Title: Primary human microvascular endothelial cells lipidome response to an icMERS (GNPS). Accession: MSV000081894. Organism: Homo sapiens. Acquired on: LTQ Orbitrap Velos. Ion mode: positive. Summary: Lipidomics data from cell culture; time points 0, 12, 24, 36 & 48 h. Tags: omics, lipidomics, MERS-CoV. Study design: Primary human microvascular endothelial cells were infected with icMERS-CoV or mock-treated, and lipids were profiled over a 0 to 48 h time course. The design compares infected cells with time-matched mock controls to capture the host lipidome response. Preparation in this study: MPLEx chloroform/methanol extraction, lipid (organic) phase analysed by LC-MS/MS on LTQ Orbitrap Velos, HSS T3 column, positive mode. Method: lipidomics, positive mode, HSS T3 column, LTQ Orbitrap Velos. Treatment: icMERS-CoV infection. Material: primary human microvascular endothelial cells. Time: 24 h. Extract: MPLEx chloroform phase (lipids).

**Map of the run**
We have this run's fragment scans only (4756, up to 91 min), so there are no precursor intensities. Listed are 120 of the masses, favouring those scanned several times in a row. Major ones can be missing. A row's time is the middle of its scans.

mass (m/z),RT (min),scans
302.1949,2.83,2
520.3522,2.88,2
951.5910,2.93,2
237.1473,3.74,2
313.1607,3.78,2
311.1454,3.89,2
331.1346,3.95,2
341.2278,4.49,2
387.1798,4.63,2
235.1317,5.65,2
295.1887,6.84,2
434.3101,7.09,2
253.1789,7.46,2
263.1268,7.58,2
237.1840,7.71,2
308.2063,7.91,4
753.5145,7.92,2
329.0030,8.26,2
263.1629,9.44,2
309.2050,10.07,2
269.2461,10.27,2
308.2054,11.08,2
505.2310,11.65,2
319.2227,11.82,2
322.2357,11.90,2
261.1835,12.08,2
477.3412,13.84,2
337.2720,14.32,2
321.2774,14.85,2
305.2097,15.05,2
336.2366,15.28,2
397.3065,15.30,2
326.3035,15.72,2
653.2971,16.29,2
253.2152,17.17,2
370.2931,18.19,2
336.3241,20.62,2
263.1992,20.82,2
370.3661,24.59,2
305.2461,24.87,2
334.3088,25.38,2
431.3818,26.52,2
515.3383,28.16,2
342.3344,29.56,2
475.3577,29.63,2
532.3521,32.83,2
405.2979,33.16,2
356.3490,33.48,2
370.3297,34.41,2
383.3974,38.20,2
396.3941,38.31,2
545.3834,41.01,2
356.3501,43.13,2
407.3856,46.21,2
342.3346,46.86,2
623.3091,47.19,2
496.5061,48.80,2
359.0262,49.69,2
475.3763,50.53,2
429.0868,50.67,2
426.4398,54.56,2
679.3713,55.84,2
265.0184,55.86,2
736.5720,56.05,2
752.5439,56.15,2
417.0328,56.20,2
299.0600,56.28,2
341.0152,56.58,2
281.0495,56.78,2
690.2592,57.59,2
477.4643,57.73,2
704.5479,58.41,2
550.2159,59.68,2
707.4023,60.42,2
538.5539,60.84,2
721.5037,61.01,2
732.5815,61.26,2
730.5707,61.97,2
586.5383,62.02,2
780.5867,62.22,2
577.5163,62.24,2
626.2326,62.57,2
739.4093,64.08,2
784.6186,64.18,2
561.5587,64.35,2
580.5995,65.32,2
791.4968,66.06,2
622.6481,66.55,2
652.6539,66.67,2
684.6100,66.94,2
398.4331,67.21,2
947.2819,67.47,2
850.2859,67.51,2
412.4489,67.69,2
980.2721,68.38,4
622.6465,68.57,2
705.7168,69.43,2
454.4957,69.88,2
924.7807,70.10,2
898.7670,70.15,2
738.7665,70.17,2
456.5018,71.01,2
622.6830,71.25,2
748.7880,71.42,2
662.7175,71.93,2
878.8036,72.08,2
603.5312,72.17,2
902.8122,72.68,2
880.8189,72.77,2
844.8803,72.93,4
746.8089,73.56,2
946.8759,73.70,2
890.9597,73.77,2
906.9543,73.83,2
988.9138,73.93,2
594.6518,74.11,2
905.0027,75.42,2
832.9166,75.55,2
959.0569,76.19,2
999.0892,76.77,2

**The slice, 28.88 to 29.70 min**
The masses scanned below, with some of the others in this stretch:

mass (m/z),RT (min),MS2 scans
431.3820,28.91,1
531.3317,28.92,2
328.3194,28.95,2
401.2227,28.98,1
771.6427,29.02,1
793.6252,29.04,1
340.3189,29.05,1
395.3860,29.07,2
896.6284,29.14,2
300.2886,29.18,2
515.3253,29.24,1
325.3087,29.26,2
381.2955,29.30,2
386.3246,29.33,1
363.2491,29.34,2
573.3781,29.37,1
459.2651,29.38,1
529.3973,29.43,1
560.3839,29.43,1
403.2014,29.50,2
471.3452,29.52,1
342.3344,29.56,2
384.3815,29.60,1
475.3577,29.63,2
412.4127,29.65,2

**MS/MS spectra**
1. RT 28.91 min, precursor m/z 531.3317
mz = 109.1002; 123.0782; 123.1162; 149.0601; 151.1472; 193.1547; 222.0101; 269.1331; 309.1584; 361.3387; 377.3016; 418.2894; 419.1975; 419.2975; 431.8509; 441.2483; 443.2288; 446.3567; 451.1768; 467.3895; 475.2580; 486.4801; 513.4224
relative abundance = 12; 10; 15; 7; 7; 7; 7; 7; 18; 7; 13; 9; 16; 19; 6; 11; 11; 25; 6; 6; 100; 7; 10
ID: Low-mass fragments fit 151.1472 C11H19+, 123.1162 C9H15+.

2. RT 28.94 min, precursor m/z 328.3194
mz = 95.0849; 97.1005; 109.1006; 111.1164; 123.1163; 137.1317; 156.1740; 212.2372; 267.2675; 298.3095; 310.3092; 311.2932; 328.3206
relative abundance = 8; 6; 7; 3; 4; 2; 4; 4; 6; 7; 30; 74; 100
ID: [M+H]+ of C20H41NO2; probably NAE 18:0, CCCCCCCCCCCCCCCCCC(=O)NCCO or a near isomer.
Assigned peaks: 328.3206 = C20H42NO2+ (precursor); 311.2932 = C20H39O2+; 310.3092 = C20H40NO+; 298.3095 = C19H40NO+; 267.2675 = C18H35O+; 212.2372 = C14H30N+; 156.1740 = C10H22N+; 123.1163 = C9H15+; 111.1164 = C8H15+; 109.1006 = C8H13+; 97.1005 = C7H13+; 95.0849 = C7H11+

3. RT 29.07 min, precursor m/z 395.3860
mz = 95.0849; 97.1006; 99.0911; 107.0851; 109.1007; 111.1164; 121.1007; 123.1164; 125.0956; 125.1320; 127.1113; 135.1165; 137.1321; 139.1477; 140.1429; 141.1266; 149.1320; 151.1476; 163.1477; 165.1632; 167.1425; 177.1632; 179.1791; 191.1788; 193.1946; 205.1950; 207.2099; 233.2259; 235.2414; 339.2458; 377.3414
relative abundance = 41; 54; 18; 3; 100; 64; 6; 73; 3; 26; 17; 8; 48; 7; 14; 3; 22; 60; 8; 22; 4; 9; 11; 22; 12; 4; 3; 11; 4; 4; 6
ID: C26H51O2+; most likely C26H50O2 as [M+H]+. No structure assigned.
Assigned peaks: 235.2414 = C17H31+; 205.1950 = C15H25+; 193.1946 = C14H25+; 191.1788 = C14H23+; 179.1791 = C13H23+; 177.1632 = C13H21+; 165.1632 = C12H21+; 163.1477 = C12H19+; 151.1476 = C11H19+; 149.1320 = C11H17+; 139.1477 = C10H19+; 137.1321 = C10H17+; 135.1165 = C10H15+; 127.1113 = C8H15O+; 125.1320 = C9H17+; 123.1164 = C9H15+; 121.1007 = C9H13+; 111.1164 = C8H15+; 109.1007 = C8H13+; 97.1006 = C7H13+; 95.0849 = C7H11+

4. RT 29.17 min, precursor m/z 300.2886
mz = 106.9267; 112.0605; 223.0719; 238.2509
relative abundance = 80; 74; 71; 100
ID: Ion formula C18H38NO2+; adduct and structure open.

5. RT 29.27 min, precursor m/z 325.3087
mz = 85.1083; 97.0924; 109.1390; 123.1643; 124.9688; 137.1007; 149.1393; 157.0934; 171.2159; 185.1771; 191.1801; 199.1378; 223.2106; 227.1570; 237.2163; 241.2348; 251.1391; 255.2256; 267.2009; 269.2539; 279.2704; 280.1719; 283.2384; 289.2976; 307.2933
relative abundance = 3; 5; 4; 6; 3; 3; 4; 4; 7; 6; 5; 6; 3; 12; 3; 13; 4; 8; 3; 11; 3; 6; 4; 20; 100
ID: Ion formula C21H41O2+; adduct and structure open. This scan alone may not settle the call.

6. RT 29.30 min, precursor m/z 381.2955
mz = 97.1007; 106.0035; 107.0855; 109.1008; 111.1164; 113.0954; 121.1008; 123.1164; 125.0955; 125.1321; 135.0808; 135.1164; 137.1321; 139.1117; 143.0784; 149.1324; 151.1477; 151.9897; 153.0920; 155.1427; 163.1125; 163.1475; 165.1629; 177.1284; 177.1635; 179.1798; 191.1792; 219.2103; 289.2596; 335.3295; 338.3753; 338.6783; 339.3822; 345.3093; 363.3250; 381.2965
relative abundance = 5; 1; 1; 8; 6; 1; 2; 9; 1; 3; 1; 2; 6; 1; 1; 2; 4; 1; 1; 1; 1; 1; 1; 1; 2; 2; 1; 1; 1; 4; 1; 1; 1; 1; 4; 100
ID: Best ion formula, uncertain: C21H42NaO4+.
Assigned peaks: 381.2965 = C21H42NaO4+ (precursor); 191.1792 = C14H23+; 177.1635 = C13H21+; 165.1629 = C12H21+; 163.1475 = C12H19+; 155.1427 = C10H19O+; 151.1477 = C11H19+; 149.1324 = C11H17+; 139.1117 = C9H15O+; 137.1321 = C10H17+; 135.1164 = C10H15+; 135.0808 = C9H11O+; 125.1321 = C9H17+; 125.0955 = C8H13O+; 123.1164 = C9H15+; 121.1008 = C9H13+; 113.0954 = C7H13O+; 111.1164 = C8H15+; 109.1008 = C8H13+; 107.0855 = C8H11+; 97.1007 = C7H13+

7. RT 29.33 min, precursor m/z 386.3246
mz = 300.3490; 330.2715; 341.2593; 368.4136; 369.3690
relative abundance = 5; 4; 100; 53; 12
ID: Best ion formula, uncertain: C22H44NO4+. This scan alone may not settle the call.

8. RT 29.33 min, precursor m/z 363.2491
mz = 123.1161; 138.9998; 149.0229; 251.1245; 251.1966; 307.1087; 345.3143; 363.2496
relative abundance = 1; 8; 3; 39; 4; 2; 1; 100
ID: [M+Na]+ of C20H36O4; best candidate, uncertain: Bis(2-ethylhexyl), CCCCC(CC)COC(=O)C=CC(=O)OCC(CC)CCCC. Likely class: Fatty Acyls.
Chance of each structure for C20H36O4 [M+Na]+: Bis(2-ethylhexyl), CCCCC(CC)COC(=O)C=CC(=O)OCC(CC)CCCC, p=50%; 2-Butenedioic acid (2Z)-, dioctyl ester, CCCCCCCCOC(=O)C=CC(=O)OCCCCCCCC, p=7%; bis(6-methylheptyl) (Z)-but-2-enedioate, CC(C)CCCCCOC(=O)C=CC(=O)OCCCCCC(C)C, p=3%; not listed, p=40%
Assigned peaks: 363.2496 = C20H36NaO4+ (precursor); 251.1966 = C14H28NaO2+; 251.1245 = C12H20NaO4+; 138.9998 = C4H4NaO4+

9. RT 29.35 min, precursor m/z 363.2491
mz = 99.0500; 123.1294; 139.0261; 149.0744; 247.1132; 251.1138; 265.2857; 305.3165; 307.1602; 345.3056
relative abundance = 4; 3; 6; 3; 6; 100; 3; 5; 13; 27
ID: Ion formula C20H36NaO4+; adduct and structure open. This scan alone may not settle the call.

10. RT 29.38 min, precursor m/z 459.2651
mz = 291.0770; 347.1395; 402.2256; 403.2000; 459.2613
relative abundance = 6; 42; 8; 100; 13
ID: Best ion formula, uncertain: C27H40O4P+.

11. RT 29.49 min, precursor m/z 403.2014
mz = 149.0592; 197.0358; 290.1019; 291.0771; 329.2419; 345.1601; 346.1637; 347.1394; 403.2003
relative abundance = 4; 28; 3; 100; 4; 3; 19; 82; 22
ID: Best ion formula, uncertain: C23H32O4P+.
Chance of each structure for C23H31O4P [M+H]+: Cc1cc2c(c(C(C)(C)C)c1)OP(=O)(O)Oc1c(cc(C)cc1C(C)(C)C)C2, p=16%; not listed, p=84%
Assigned peaks: 403.2003 = C23H32O4P+ (precursor); 347.1394 = C19H24O4P+; 291.0771 = C15H16O4P+; 197.0358 = C9H10O3P+

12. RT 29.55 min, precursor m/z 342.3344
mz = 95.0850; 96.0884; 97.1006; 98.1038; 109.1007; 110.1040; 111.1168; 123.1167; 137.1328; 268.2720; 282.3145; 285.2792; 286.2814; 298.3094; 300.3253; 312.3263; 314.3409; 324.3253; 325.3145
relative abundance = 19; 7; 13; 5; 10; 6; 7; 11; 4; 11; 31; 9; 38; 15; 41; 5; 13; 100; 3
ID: Best ion formula, uncertain: C21H44NO2+.
Assigned peaks: 324.3253 = C21H42NO+; 314.3409 = C20H44NO+; 300.3253 = C19H42NO+; 298.3094 = C19H40NO+; 282.3145 = C19H40N+; 123.1167 = C9H15+; 111.1168 = C8H15+; 109.1007 = C8H13+; 97.1006 = C7H13+; 95.0850 = C7H11+

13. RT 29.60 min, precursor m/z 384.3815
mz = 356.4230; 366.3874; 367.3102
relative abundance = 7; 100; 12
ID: Best ion formula, uncertain: C24H50NO2+. This scan alone may not settle the call.

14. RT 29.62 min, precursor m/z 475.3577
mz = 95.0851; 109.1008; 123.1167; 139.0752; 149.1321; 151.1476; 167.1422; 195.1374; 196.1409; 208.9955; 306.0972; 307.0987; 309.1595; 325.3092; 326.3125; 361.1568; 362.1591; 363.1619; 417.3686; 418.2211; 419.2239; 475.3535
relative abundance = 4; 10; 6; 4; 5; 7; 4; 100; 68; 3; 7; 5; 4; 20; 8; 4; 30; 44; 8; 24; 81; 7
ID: Low-mass fragments fit 151.1476 C11H19+, 123.1167 C9H15+, 109.1008 C8H13+.

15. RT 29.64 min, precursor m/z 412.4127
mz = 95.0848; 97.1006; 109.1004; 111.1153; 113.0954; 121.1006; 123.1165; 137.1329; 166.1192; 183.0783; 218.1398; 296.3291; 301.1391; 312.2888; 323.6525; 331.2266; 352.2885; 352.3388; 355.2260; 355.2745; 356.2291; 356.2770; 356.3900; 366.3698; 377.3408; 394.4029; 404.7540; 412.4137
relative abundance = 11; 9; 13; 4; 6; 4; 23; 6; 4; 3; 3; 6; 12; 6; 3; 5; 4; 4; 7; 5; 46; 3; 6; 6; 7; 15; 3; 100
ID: Best ion formula, uncertain: C26H54NO2+. This scan alone may not settle the call.
Assigned peaks: 412.4137 = C26H54NO2+ (precursor); 394.4029 = C26H52NO+; 312.2888 = C19H38NO2+; 296.3291 = C20H42N+; 137.1329 = C10H17+; 123.1165 = C9H15+; 121.1006 = C9H13+; 113.0954 = C7H13O+; 109.1004 = C8H13+; 97.1006 = C7H13+; 95.0848 = C7H11+

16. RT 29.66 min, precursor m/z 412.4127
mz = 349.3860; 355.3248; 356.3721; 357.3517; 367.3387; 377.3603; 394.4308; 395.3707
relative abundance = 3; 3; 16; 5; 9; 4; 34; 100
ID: Best ion formula, uncertain: C26H54NO2+. This scan alone may not settle the call. Some main peaks are unassigned, so the spectrum may be mixed.

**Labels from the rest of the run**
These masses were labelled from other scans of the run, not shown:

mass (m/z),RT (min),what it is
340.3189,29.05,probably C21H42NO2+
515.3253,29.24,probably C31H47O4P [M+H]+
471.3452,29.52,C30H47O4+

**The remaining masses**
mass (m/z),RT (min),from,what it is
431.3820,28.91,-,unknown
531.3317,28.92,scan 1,unknown
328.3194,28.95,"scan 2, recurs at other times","likely NAE 18:0 or an isomer, C20H41NO2 [M+H]+ (perhaps background, or a peak's tail)"
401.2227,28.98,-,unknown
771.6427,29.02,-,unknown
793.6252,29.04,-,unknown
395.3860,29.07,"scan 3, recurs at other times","probably C26H50O2 [M+H]+ (perhaps background, or a peak's tail)"
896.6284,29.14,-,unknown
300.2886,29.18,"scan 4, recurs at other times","probably C18H38NO2+ (perhaps background, or a peak's tail)"
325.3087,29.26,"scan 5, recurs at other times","probably C21H41O2+ (perhaps background, or a peak's tail)"
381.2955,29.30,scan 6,tentatively C21H42NaO4+
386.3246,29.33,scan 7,tentatively C22H44NO4+
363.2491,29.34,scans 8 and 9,"tentatively Bis(2-ethylhexyl), C20H36O4 [M+Na]+, usually a lab contaminant"
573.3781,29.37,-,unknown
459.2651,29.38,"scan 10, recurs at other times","tentatively C27H40O4P+ (perhaps background, or a peak's tail)"
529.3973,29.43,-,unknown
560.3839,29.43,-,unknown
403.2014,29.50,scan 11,tentatively C23H32O4P+
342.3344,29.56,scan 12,tentatively C21H44NO2+
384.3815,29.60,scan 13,tentatively C24H50NO2+
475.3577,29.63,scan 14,unknown
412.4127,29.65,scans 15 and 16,tentatively C26H54NO2+